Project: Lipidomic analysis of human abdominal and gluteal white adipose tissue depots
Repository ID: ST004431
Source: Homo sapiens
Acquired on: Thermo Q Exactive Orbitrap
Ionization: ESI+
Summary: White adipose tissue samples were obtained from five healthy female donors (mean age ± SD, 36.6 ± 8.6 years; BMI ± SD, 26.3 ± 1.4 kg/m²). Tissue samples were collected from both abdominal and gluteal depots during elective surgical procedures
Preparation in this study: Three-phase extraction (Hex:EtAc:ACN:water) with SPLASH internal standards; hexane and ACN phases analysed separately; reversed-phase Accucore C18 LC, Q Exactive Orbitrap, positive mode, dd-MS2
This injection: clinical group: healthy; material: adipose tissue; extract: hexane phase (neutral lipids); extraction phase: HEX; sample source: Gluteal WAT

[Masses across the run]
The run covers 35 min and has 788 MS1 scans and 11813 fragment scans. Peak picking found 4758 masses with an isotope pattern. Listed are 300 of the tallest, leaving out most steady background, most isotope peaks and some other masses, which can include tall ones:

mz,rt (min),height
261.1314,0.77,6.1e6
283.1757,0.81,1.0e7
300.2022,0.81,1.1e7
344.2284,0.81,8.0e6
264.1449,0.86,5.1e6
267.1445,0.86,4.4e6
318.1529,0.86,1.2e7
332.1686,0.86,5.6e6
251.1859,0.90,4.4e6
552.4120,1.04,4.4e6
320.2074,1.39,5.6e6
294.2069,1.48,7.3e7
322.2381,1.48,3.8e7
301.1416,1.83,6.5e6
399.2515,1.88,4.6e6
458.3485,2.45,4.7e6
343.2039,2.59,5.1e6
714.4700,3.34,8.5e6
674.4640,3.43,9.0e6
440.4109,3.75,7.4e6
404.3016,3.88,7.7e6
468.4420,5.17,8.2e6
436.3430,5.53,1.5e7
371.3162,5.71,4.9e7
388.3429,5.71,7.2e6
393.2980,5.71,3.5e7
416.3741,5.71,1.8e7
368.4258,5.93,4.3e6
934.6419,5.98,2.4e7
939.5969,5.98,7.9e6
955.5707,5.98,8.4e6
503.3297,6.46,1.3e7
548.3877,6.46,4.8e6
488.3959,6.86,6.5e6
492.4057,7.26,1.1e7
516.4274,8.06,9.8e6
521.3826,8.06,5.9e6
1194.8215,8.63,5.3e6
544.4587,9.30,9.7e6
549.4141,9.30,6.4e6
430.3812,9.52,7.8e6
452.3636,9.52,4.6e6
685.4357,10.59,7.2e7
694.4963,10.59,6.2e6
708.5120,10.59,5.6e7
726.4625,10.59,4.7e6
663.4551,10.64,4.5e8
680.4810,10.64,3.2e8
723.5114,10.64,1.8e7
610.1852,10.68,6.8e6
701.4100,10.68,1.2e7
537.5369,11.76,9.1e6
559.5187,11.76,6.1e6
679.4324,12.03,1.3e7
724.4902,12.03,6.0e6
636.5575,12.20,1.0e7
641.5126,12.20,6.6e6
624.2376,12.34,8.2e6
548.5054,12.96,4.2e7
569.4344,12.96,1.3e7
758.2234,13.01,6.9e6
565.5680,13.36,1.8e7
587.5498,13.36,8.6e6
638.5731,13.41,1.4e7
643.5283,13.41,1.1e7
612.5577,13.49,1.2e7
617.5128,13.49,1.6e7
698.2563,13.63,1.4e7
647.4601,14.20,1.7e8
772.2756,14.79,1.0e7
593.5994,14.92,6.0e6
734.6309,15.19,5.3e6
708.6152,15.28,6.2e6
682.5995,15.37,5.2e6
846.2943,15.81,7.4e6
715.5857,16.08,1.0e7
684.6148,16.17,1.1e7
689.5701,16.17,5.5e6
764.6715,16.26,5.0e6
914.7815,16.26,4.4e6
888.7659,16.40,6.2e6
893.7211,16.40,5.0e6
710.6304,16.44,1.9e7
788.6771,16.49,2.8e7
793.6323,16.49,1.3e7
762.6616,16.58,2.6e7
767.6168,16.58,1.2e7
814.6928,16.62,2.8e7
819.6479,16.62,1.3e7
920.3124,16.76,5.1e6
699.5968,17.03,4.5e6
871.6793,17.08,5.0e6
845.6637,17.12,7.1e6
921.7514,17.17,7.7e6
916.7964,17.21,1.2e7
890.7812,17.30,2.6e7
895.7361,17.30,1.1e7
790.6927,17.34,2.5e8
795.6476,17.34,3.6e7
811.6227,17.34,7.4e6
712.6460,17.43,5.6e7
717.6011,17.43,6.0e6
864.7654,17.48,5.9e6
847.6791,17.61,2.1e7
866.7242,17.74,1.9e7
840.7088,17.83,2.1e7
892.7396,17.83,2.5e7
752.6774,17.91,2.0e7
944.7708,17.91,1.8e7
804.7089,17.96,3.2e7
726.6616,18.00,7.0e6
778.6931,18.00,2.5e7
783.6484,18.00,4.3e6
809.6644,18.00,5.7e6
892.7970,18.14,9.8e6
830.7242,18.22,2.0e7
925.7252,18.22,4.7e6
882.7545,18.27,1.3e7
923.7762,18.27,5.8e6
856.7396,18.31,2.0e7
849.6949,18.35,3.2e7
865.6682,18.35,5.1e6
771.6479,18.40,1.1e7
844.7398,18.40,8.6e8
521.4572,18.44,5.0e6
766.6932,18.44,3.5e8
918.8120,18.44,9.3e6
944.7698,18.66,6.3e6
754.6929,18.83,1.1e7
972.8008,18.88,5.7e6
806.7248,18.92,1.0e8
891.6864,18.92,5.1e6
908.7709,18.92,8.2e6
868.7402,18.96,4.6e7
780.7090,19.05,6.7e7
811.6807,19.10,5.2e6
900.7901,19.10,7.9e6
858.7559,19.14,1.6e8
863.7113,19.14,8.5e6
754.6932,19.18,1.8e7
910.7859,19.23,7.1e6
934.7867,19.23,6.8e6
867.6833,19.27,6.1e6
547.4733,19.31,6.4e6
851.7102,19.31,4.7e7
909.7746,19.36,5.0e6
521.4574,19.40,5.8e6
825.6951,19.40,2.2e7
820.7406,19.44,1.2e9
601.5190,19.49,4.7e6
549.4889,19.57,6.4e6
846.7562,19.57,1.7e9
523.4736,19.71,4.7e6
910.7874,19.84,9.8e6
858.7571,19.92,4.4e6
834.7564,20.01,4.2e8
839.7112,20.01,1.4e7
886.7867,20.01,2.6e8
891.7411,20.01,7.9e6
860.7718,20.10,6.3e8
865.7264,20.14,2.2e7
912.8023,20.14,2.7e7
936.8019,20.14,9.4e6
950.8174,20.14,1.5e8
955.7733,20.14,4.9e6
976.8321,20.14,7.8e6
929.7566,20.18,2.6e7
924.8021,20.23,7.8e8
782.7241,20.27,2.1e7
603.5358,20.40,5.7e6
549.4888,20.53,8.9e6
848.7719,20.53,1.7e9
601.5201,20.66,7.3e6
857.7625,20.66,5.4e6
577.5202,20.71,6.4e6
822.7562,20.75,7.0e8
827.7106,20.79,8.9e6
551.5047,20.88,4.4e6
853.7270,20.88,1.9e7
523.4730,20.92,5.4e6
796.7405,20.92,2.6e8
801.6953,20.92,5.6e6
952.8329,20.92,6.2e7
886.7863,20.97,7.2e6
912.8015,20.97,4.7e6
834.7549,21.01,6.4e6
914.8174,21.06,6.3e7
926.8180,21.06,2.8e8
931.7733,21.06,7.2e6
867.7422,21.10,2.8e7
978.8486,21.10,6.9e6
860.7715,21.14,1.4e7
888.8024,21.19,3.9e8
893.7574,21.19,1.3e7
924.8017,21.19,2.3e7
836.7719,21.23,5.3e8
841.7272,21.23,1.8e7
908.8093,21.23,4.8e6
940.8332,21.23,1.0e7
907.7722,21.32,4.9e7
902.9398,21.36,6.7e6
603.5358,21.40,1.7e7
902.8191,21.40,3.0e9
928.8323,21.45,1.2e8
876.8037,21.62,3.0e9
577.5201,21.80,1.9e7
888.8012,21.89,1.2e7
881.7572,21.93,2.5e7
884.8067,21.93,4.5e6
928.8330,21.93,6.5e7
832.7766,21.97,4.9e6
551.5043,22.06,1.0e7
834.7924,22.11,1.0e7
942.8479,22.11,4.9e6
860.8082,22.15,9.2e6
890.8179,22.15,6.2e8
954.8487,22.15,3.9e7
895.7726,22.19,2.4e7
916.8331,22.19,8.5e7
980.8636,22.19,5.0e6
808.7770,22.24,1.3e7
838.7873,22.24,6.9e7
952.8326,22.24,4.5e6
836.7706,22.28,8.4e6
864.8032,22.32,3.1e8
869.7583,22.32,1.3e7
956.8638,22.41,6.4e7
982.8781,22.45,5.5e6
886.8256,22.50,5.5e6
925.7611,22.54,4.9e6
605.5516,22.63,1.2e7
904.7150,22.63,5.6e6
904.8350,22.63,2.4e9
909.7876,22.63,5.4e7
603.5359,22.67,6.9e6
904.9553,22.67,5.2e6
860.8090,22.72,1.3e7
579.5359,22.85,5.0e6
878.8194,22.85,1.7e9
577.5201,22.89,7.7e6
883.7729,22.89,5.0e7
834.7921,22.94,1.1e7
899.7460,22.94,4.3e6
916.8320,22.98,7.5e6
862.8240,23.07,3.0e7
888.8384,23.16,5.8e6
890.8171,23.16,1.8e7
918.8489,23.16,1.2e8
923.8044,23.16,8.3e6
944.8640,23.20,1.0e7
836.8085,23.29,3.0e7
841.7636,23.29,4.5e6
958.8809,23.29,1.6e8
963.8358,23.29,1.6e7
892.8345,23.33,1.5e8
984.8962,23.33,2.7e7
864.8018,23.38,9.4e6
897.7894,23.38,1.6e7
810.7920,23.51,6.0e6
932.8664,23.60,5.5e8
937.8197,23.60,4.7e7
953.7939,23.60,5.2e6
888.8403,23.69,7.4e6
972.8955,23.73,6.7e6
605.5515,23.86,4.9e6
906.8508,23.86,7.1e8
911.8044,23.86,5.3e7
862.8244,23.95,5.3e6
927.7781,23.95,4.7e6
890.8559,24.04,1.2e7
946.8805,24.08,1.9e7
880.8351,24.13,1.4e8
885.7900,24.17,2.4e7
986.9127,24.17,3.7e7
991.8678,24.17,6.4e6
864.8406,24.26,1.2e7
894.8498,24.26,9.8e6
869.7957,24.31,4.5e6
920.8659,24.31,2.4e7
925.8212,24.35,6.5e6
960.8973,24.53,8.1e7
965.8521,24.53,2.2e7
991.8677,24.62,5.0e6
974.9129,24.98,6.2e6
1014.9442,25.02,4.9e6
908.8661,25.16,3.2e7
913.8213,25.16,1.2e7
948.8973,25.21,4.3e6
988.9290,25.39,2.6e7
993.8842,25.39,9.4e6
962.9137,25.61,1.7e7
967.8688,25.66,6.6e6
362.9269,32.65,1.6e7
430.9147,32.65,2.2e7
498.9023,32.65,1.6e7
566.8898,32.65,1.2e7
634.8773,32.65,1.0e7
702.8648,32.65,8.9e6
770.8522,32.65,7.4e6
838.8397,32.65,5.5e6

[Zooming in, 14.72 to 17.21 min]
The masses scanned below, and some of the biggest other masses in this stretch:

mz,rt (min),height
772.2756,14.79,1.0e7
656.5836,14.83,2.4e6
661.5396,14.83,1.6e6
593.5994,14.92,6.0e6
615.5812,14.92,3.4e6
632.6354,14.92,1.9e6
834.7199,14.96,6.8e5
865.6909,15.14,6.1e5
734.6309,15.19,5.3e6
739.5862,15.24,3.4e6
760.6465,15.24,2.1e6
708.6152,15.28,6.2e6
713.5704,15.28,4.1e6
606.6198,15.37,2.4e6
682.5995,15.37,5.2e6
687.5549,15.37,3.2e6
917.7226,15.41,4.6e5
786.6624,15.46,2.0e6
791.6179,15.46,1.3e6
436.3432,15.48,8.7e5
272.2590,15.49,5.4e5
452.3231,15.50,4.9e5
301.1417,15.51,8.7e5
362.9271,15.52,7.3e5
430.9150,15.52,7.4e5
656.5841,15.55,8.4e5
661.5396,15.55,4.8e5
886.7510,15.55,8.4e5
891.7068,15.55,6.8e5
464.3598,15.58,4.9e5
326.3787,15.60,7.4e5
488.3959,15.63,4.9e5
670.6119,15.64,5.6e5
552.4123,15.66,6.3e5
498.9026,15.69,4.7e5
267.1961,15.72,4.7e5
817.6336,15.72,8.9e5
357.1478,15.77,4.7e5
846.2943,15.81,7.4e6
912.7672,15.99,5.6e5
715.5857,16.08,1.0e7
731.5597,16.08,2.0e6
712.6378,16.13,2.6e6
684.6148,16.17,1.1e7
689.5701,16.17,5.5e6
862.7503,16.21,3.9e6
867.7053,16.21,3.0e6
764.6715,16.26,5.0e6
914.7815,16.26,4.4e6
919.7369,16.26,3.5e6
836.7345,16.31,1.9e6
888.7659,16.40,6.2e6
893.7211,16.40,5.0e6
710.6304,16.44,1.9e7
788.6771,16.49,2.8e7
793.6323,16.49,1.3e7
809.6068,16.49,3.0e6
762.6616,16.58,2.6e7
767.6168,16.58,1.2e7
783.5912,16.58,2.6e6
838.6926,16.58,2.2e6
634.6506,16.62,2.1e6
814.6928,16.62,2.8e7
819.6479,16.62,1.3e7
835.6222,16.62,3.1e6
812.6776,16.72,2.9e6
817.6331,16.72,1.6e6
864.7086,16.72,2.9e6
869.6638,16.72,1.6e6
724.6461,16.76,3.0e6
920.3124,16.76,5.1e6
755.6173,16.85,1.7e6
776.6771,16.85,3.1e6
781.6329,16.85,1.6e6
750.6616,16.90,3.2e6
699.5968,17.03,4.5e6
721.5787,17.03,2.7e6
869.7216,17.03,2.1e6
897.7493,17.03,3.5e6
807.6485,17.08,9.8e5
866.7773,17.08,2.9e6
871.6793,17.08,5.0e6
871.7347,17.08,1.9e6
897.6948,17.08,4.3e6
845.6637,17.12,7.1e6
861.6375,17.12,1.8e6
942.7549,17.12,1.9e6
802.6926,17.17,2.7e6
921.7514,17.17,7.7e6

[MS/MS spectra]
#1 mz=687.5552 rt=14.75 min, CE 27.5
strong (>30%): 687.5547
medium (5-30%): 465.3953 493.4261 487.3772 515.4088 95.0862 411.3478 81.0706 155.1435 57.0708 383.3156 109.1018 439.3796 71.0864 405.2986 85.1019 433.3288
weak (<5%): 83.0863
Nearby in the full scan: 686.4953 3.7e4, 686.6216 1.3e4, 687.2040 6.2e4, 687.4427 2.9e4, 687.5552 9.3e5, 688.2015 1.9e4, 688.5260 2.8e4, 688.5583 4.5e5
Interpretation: Ion C41H76NaO6+, likely [M+Na]+ of C41H76O6; structure open. Likely class: Glycerolipids.

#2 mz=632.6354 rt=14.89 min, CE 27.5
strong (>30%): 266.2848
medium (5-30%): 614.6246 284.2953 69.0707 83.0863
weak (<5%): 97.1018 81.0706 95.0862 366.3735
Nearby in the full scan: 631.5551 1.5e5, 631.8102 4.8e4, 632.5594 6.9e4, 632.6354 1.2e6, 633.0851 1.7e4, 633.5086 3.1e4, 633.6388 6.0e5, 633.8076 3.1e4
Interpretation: Composition C42H82NO2+; not identified further.

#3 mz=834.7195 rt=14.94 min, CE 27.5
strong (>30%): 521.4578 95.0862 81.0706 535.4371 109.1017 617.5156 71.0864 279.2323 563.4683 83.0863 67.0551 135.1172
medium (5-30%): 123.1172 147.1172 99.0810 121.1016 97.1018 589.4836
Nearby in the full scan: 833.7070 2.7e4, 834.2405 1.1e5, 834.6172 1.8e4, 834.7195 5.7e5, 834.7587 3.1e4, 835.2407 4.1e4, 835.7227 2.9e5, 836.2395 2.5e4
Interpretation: Fragment formulas: 617.5156 C39H69O5+, 535.4371 C33H59O5+, 521.4578 C33H61O4+, 109.1017 C8H13+, 95.0862 C7H11+, 81.0706 C6H9+. Composition C51H96NO7+; not identified further. Likely class: Glycerolipids.

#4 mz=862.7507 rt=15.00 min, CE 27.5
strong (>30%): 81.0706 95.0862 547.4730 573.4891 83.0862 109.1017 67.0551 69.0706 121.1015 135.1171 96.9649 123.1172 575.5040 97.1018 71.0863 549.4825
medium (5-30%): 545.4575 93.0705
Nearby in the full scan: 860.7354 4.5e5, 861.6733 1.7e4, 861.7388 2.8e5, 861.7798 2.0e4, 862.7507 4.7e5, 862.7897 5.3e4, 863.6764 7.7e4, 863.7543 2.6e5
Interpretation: Peaks explained: 573.4891 C37H65O4+, 547.4730 C35H63O4+, 95.0862 C7H11+, 81.0706 C6H9+. Ion formula probably C53H100NO7+.

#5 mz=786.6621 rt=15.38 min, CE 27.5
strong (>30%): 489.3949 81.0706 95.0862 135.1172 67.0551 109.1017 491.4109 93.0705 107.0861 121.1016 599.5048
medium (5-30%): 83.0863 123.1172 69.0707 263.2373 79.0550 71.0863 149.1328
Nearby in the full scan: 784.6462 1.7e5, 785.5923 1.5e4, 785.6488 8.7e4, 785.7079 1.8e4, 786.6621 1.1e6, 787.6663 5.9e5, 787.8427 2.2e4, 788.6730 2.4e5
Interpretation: Assigned product ions: 489.3949 C31H53O4+, 95.0862 C7H11+, 81.0706 C6H9+, 67.0551 C5H7+. [M+NH4]+ of TG 46:5, C49H84O6 (rule-based lipid annotation). Sum composition; the individual chains are not resolved.

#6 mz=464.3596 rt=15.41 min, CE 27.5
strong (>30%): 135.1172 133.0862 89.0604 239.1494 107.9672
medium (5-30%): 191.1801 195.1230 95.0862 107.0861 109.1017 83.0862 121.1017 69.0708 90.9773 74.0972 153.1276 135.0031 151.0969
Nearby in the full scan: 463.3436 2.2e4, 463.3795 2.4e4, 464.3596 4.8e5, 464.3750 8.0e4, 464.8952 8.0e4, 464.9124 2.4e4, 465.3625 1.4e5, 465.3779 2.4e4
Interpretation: Ion formula probably C24H50NO7+. This spectrum alone may not be enough to confirm it.
Candidates for C24H46O7 [M+NH4]+, with the chance of each: 0.48 Tetraethylene glycol di(2-ethylhexanoate), CCCCC(CC)C(=O)OCCOCCOCCOCCOC(=O)C(CC)CCCC | 0.03 2-[2-[2-(2-octanoyloxyethoxy)ethoxy]ethoxy]ethyl octanoate, CCCCCCCC(=O)OCCOCCOCCOCCOC(=O)CCCCCCC | 0.49 not listed

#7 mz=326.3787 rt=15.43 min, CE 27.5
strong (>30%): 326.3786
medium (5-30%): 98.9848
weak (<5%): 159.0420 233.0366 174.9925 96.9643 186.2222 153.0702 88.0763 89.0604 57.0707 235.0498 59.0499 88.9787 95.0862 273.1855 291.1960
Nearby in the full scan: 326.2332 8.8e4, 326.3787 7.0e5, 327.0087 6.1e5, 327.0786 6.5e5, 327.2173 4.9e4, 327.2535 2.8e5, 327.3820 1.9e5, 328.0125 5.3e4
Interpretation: Fragments: 186.2222 C12H28N+, 57.0707 C4H9+. Ion formula probably C22H48N+.

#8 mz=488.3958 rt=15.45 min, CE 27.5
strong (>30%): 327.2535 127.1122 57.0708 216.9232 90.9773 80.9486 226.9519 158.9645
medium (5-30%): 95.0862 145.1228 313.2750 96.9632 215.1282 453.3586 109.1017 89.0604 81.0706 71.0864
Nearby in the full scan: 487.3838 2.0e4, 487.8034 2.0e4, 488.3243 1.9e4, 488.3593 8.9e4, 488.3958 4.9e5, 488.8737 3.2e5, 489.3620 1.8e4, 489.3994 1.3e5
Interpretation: Ion formula probably C27H54NO6+.

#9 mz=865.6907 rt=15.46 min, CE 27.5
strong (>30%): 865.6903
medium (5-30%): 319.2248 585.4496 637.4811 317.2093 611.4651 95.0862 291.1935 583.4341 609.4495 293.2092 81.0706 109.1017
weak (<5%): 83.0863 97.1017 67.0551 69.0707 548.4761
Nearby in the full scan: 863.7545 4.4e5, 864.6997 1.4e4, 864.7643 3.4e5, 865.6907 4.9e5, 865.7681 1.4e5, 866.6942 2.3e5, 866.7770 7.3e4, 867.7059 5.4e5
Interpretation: Ion formula probably C53H94NaO7+.

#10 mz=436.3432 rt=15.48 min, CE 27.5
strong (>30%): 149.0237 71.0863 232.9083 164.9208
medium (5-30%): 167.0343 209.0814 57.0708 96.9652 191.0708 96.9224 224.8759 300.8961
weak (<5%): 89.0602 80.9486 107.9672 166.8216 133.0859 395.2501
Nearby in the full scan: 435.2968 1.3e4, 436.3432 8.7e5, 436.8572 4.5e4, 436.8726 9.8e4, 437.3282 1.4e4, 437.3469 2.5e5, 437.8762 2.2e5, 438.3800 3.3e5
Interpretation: [M+NH4]+ of C26H42O4; a weak lead is Diisononyl phthalate, CC(C)CCCCCCOC(=O)c1ccccc1C(=O)OCCCCCCC(C)C or something close to it. Likely class: Benzene and substituted derivatives.
Candidates for C26H42O4 [M+NH4]+, with the chance of each: 0.27 Diisononyl phthalate, CC(C)CCCCCCOC(=O)c1ccccc1C(=O)OCCCCCCC(C)C | 0.03 3-O-pentadecyl 1-O-propyl benzene-1,3-dicarboxylate, CCCCCCCCCCCCCCCOC(=O)c1cccc(C(=O)OCCC)c1 | 0.03 Dinonyl phthalate, CCCCCCCCCOC(=O)c1ccccc1C(=O)OCCCCCCCCC | 0.03 Octyl decyl phthalate, CCCCCCCCCCOC(=O)c1ccccc1C(=O)OCCCCCCCC | 0.64 not listed

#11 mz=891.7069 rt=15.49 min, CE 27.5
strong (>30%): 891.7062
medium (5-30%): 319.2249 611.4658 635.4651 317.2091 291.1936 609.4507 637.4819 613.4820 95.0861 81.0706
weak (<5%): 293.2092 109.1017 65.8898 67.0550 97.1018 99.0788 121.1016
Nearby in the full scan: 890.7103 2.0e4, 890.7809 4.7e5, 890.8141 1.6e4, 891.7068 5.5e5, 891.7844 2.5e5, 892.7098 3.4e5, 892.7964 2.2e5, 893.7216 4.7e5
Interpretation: Ion formula probably C55H96NaO7+.

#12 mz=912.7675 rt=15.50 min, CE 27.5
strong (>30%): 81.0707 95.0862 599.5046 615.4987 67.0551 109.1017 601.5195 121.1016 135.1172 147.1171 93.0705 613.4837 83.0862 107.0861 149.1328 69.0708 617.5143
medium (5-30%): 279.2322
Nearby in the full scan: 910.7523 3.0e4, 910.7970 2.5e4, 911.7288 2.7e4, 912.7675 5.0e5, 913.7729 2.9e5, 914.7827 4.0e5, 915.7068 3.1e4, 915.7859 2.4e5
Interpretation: Peaks explained: 599.5046 C39H67O4+, 95.0862 C7H11+, 81.0707 C6H9+. Ion formula probably C57H102NO7+.

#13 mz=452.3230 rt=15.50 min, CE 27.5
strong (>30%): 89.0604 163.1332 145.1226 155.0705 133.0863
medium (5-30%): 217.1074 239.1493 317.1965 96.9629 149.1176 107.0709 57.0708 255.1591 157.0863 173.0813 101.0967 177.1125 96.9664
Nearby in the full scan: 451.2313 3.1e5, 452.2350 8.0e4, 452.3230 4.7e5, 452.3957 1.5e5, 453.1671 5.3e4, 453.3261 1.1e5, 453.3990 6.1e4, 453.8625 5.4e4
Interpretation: Fragments: 163.1332 C8H19O3+, 155.0705 C8H11O3+, 145.1226 C8H17O2+, 89.0604 C4H9O2+. [M+NH4]+ of C22H42O8, probably Bis[2-(2-butoxyethoxy)ethyl] hexandioate, CCCCOCCOCCOC(=O)CCCCC(=O)OCCOCCOCCCC.
Candidates for C22H42O8 [M+NH4]+, with the chance of each: 0.72 Bis[2-(2-butoxyethoxy)ethyl] hexandioate, CCCCOCCOCCOC(=O)CCCCC(=O)OCCOCCOCCCC | 0.28 not listed

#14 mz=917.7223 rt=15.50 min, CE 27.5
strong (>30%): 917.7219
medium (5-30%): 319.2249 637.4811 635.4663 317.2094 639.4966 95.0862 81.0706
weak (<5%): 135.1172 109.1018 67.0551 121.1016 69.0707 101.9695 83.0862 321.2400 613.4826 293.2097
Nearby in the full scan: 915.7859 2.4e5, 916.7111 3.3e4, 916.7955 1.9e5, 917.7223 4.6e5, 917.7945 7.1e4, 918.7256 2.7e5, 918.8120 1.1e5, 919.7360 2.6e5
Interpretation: Ion formula probably C57H98NaO7+.

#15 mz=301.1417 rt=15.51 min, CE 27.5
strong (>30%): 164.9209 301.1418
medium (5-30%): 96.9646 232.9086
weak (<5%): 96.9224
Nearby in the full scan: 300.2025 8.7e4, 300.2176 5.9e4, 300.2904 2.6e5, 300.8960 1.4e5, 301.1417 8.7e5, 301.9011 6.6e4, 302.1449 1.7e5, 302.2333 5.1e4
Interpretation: Composition C16H22NaO4+; not identified further. Another ion of the same compound would help confirm this. Much of the strong signal is not assigned to this ion.

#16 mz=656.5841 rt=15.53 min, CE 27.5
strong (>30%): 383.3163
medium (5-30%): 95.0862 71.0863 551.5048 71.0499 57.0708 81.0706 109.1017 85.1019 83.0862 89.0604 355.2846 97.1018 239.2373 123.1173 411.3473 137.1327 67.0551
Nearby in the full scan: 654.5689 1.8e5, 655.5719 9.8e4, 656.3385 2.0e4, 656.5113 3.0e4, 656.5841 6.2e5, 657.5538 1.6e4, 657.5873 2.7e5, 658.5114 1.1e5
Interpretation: Fragment formulas: 383.3163 C23H43O4+, 95.0862 C7H11+, 71.0863 C5H11+. [M+NH4]+ of TG 36:0, C39H74O6 (rule-based lipid annotation).

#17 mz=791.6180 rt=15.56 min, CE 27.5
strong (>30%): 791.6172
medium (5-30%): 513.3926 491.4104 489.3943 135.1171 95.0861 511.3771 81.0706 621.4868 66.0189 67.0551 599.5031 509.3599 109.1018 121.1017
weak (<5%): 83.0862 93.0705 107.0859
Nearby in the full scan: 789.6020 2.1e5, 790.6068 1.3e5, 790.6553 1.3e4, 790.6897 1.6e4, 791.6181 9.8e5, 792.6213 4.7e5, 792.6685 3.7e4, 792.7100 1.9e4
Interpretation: Appears at about the same time as scan 5, and the two masses fit one molecule, C49H84O6, as [M+NH4]+ there and [M+Na]+ here. The ion is then C49H84NaO6+.

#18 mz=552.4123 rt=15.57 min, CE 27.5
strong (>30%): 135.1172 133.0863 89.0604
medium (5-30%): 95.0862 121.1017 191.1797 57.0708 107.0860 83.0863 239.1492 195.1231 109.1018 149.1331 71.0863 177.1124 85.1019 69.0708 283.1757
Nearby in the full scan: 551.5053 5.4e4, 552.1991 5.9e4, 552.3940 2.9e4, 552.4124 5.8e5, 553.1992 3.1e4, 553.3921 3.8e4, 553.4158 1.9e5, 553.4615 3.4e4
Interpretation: Ion formula probably C28H58NO9+.

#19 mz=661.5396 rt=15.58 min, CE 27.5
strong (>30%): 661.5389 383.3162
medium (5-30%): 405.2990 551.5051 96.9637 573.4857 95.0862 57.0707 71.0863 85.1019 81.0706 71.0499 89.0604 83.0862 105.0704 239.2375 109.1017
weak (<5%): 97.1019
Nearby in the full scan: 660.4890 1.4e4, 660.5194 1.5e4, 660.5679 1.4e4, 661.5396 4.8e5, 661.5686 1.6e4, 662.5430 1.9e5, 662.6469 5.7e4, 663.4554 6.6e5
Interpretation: Appears at about the same time as scan 16, and the two masses fit one molecule, C39H74O6, as [M+NH4]+ there and [M+Na]+ here. That would make the ion C39H74NaO6+.

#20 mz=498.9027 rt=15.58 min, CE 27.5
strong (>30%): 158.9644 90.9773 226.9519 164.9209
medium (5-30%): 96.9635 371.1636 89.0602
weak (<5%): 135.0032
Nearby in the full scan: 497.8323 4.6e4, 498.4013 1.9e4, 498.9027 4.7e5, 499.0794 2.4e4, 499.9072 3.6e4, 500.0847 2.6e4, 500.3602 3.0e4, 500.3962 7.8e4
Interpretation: Likely salt cluster ion.

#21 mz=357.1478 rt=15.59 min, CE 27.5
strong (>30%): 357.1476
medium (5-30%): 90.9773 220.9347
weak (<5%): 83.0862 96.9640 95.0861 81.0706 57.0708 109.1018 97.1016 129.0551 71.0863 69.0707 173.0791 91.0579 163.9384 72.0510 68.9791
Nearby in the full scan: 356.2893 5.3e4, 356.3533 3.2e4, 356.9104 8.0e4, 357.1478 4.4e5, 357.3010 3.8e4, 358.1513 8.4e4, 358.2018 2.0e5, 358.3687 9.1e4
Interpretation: Small ions: 109.1018 C8H13+, 97.1016 C7H13+, 95.0861 C7H11+, 83.0862 C6H11+, 81.0706 C6H9+.

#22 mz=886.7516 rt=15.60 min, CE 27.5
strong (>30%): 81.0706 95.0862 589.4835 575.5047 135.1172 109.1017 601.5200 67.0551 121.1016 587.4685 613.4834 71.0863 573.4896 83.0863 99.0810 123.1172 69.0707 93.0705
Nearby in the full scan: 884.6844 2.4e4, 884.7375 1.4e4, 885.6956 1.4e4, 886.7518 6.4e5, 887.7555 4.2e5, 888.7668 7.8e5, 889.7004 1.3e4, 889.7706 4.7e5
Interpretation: Fragment formulas: 589.4835 C37H65O5+, 95.0862 C7H11+, 81.0706 C6H9+. Ion formula probably C55H100NO7+.

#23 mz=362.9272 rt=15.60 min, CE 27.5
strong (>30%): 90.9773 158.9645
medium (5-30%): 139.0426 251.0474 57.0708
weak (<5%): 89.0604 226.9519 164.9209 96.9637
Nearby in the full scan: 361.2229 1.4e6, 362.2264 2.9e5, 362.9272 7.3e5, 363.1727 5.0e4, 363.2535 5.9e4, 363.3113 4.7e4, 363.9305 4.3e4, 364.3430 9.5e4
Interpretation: Likely salt cluster ion.

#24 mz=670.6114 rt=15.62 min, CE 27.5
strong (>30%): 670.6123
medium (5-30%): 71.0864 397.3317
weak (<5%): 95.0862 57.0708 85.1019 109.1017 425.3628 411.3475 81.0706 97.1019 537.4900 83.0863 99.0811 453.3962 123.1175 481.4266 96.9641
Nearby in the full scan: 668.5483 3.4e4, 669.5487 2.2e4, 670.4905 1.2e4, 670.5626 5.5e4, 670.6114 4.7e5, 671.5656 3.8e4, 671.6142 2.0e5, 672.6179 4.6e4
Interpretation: Tentatively the lipid Cer 42:2;O2 (C42H81NO3, [M+Na]+). Another ion of the same compound would help confirm this.

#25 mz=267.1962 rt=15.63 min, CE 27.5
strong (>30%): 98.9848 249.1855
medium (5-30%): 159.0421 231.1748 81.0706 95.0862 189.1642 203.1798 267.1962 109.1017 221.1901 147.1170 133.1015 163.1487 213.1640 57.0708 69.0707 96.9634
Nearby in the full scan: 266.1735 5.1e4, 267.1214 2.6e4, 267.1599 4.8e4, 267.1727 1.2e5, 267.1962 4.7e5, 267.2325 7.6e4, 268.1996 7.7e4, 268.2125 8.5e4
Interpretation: Neutral losses: H2O to 249.1855, 2 H2O to 231.1748, 3 H2O to 213.1640, CH2O2 + H2O to 203.1798. Composition C16H27O3+; not identified further.

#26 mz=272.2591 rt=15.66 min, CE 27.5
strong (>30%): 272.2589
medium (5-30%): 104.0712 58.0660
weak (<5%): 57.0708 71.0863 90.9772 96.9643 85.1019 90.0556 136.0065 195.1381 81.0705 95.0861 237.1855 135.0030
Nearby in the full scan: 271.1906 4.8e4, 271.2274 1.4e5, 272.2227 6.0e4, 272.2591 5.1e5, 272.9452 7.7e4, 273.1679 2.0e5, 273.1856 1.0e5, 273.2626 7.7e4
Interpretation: [M+H]+ of C16H33NO2; probably 2-(Dodecyldimethylammonio)acetate, CCCCCCCCCCCC[N+](C)(C)CC(=O)[O-] or a near isomer. Likely class: Carboxylic acids and derivatives.

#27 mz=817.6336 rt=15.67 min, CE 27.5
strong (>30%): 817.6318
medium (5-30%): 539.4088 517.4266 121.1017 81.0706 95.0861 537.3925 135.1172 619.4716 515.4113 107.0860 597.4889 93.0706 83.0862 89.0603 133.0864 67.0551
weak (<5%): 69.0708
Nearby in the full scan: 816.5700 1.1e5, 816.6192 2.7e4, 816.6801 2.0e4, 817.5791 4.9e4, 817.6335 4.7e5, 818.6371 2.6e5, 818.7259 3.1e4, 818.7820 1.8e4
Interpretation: Ion formula probably C51H86NaO6+.

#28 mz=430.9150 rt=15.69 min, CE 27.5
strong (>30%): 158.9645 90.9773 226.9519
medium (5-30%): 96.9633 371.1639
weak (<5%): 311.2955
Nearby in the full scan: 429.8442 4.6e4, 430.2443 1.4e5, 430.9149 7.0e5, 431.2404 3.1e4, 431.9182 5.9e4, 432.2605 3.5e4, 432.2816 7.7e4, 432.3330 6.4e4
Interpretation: Likely salt cluster ion.

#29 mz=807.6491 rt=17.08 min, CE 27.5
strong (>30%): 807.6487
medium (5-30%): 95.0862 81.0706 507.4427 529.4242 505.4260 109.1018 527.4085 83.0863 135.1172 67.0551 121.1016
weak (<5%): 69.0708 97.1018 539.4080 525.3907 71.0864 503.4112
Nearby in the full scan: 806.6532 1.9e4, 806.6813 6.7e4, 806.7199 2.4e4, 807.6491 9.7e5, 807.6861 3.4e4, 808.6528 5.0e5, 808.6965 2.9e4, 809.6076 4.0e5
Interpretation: Ion formula probably C50H88NaO6+.

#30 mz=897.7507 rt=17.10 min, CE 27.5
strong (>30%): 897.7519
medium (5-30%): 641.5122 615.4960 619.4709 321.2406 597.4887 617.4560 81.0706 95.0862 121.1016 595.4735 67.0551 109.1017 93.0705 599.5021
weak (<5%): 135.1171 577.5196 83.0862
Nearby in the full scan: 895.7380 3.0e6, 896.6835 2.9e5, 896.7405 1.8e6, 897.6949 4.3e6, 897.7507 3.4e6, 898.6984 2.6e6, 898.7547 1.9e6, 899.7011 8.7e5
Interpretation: Composition C55H102NaO7+; not identified further. Likely class: Glycerolipids. The spectrum may be mixed.

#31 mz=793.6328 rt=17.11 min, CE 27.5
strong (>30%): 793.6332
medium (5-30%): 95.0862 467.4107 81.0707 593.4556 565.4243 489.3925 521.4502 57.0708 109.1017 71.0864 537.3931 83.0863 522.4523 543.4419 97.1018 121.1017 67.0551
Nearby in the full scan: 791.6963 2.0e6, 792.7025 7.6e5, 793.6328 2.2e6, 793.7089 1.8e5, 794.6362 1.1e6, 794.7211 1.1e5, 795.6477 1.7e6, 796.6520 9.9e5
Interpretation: Ion C49H86NaO6+, likely [M+Na]+ of C49H86O6; structure open. Likely class: Glycerolipids.

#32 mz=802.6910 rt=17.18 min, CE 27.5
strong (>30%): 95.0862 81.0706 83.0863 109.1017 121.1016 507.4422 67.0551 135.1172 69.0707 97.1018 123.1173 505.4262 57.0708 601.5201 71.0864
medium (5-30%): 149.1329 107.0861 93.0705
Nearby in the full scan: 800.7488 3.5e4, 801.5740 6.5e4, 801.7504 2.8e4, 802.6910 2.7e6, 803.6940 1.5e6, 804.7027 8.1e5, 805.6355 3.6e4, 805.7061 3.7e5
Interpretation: Assigned ions: 109.1017 C8H13+, 95.0862 C7H11+, 83.0863 C6H11+, 81.0706 C6H9+. [M+NH4]+ of TG 47:4, C50H88O6 (rule-based lipid annotation).

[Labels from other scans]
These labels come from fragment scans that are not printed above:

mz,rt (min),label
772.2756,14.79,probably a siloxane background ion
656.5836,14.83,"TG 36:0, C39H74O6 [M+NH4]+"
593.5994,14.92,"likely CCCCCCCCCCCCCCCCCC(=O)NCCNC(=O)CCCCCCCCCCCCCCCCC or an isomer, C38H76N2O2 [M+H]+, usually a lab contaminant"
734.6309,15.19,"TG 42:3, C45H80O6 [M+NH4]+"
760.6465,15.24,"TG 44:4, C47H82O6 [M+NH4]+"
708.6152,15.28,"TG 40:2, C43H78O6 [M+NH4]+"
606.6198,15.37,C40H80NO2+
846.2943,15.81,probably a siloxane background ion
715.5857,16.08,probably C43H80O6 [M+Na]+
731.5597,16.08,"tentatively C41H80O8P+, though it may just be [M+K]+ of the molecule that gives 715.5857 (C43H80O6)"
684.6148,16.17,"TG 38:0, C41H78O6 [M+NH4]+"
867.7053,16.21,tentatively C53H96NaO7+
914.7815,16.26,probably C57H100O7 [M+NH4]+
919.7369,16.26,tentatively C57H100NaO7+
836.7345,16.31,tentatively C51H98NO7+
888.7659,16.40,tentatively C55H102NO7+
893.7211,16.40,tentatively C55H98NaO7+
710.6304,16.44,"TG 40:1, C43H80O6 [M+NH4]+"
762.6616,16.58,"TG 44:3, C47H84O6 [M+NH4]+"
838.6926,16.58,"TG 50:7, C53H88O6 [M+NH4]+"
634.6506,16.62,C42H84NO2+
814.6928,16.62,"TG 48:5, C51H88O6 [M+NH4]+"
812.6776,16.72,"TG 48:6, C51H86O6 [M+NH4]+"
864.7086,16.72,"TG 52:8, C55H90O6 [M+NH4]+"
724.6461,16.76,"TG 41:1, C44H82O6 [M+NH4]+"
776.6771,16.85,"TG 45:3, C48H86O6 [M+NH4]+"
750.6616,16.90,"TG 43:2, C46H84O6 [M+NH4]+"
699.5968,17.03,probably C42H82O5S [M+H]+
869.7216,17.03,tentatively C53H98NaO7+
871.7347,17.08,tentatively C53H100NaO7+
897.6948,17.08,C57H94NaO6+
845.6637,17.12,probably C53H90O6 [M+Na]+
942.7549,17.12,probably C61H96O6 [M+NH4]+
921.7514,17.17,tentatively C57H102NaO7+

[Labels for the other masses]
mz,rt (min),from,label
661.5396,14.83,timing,probably [M+Na]+ of the molecule that gives 656.5836 (TG 36:0)
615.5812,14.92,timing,"probably [M+Na]+ of the molecule that gives 593.5994 (C38H76N2O2), usually a lab contaminant"
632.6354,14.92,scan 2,C42H82NO2+
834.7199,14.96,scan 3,C51H96NO7+
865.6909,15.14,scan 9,tentatively C53H94NaO7+
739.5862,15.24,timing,probably [M+Na]+ of the molecule that gives 734.6309 (TG 42:3)
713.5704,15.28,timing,probably [M+Na]+ of the molecule that gives 708.6152 (TG 40:2)
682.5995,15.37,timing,probably [M+NH4]+ of the molecule that gives 687.5549 (C41H76O6)
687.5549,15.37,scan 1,probably C41H76O6 [M+Na]+
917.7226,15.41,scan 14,tentatively C57H98NaO7+
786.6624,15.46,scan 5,"TG 46:5, C49H84O6 [M+NH4]+"
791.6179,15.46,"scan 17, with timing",probably [M+Na]+ of the molecule that gives 786.6624 (TG 46:5)
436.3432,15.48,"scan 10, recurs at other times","tentatively Diisononyl phthalate or an isomer, C26H42O4 [M+NH4]+, usually a lab contaminant (perhaps background, or a peak's tail)"
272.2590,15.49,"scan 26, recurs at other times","likely 2-(Dodecyldimethylammonio)acetate or an isomer, C16H33NO2 [M+H]+, usually a lab contaminant (perhaps background, or a peak's tail)"
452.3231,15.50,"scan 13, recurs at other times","likely Bis[2-(2-butoxyethoxy)ethyl] hexandioate, C22H42O8 [M+NH4]+, usually a lab contaminant (perhaps background, or a peak's tail)"
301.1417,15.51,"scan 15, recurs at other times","probably C16H22NaO4+ (the spectrum may be mixed) (perhaps background, or a peak's tail)"
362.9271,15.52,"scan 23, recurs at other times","probably a salt cluster ion (perhaps background, or a peak's tail)"
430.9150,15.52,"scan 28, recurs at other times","probably a salt cluster ion (perhaps background, or a peak's tail)"
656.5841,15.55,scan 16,"TG 36:0, C39H74O6 [M+NH4]+"
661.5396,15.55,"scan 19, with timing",probably [M+Na]+ of the molecule that gives 656.5841 (TG 36:0)
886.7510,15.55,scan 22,tentatively C55H100NO7+
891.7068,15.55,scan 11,tentatively C55H96NaO7+
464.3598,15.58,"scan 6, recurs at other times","tentatively C24H50NO7+ (perhaps background, or a peak's tail)"
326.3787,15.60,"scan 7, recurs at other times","tentatively C22H48N+ (perhaps background, or a peak's tail)"
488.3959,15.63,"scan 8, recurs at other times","tentatively C27H54NO6+ (perhaps background, or a peak's tail)"
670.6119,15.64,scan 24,"tentatively Cer 42:2;O2, C42H81NO3 [M+Na]+"
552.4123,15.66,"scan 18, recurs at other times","tentatively C28H58NO9+ (perhaps background, or a peak's tail)"
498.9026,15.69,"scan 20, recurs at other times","probably a salt cluster ion (perhaps background, or a peak's tail)"
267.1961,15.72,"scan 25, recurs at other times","C16H27O3+ (perhaps background, or a peak's tail)"
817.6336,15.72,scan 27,tentatively C51H86NaO6+
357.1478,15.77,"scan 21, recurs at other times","unlabelled (perhaps background, or a peak's tail)"
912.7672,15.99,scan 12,tentatively C57H102NO7+
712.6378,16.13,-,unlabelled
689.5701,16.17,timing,probably [M+Na]+ of the molecule that gives 684.6148 (TG 38:0)
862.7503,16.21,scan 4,tentatively C53H100NO7+
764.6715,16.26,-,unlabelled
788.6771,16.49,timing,probably [M+NH4]+ of the molecule that gives 793.6323 (C49H86O6)
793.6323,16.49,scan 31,probably C49H86O6 [M+Na]+
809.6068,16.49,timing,probably [M+K]+ of the molecule that gives 793.6323 (C49H86O6)
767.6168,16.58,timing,probably [M+Na]+ of the molecule that gives 762.6616 (TG 44:3)
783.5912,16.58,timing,probably [M+K]+ of the molecule that gives 762.6616 (TG 44:3)
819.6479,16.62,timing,probably [M+Na]+ of the molecule that gives 814.6928 (TG 48:5)
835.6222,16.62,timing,probably [M+K]+ of the molecule that gives 814.6928 (TG 48:5)
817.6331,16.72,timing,probably [M+Na]+ of the molecule that gives 812.6776 (TG 48:6)
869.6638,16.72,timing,probably [M+Na]+ of the molecule that gives 864.7086 (TG 52:8)
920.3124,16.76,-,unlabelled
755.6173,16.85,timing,probably [M+Na]+ of the molecule that gives 750.6616 (TG 43:2)
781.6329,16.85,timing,probably [M+Na]+ of the molecule that gives 776.6771 (TG 45:3)
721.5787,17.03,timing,probably [M+Na]+ of the molecule that gives 699.5968 (C42H82O5S)
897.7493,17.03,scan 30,C55H102NaO7+ (the spectrum may be mixed)
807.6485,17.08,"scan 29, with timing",probably [M+Na]+ of the molecule that gives 802.6926 (TG 47:4)
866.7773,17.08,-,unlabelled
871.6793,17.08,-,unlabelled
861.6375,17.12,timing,probably [M+K]+ of the molecule that gives 845.6637 (C53H90O6)
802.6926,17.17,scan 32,"TG 47:4, C50H88O6 [M+NH4]+"

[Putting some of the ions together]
- At 14.83 min, 2 masses probably come from one molecule, TG 36:0 (C39H74O6): 656.5836 [M+NH4]+ and 661.5396 [M+Na]+.
- At 14.92 min, 2 masses probably come from one molecule, likely CCCCCCCCCCCCCCCCCC(=O)NCCNC(=O)CCCCCCCCCCCCCCCCC or an isomer (C38H76N2O2), usually a lab contaminant: 593.5994 [M+H]+ and 615.5812 [M+Na]+.
- At 15.19 min, 2 masses probably come from one molecule, TG 42:3 (C45H80O6): 734.6309 [M+NH4]+ and 739.5862 [M+Na]+.
- At 15.28 min, 2 masses probably come from one molecule, TG 40:2 (C43H78O6): 708.6152 [M+NH4]+ and 713.5704 [M+Na]+.
- At 15.37 min, 2 masses probably come from one molecule, C41H76O6: 687.5549 [M+Na]+ and 682.5995 [M+NH4]+.
- At 15.46 min, 2 masses probably come from one molecule, TG 46:5 (C49H84O6): 786.6624 [M+NH4]+ and 791.6179 [M+Na]+.
- At 15.55 min, 2 masses probably come from one molecule, TG 36:0 (C39H74O6): 656.5841 [M+NH4]+ and 661.5396 [M+Na]+.
- At 16.17 min, 2 masses probably come from one molecule, TG 38:0 (C41H78O6): 684.6148 [M+NH4]+ and 689.5701 [M+Na]+.
- At 16.49 min, 3 masses probably come from one molecule, C49H86O6: 793.6323 [M+Na]+, 788.6771 [M+NH4]+ and 809.6068 [M+K]+.
- At 16.58 min, 3 masses probably come from one molecule, TG 44:3 (C47H84O6): 762.6616 [M+NH4]+, 767.6168 [M+Na]+ and 783.5912 [M+K]+.
- At 16.62 min, 3 masses probably come from one molecule, TG 48:5 (C51H88O6): 814.6928 [M+NH4]+, 819.6479 [M+Na]+ and 835.6222 [M+K]+.
- At 16.72 min, 2 masses probably come from one molecule, TG 48:6 (C51H86O6): 812.6776 [M+NH4]+ and 817.6331 [M+Na]+.
- At 16.72 min, 2 masses probably come from one molecule, TG 52:8 (C55H90O6): 864.7086 [M+NH4]+ and 869.6638 [M+Na]+.
- At 16.85 min, 2 masses probably come from one molecule, TG 45:3 (C48H86O6): 776.6771 [M+NH4]+ and 781.6329 [M+Na]+.
- At 16.90 min, 2 masses probably come from one molecule, TG 43:2 (C46H84O6): 750.6616 [M+NH4]+ and 755.6173 [M+Na]+.
- At 17.03 min, 2 masses probably come from one molecule, C42H82O5S: 699.5968 [M+H]+ and 721.5787 [M+Na]+.
- At 17.12 min, 2 masses probably come from one molecule, C53H90O6: 845.6637 [M+Na]+ and 861.6375 [M+K]+.
- At 17.17 min, 2 masses probably come from one molecule, TG 47:4 (C50H88O6): 802.6926 [M+NH4]+ and 807.6485 [M+Na]+.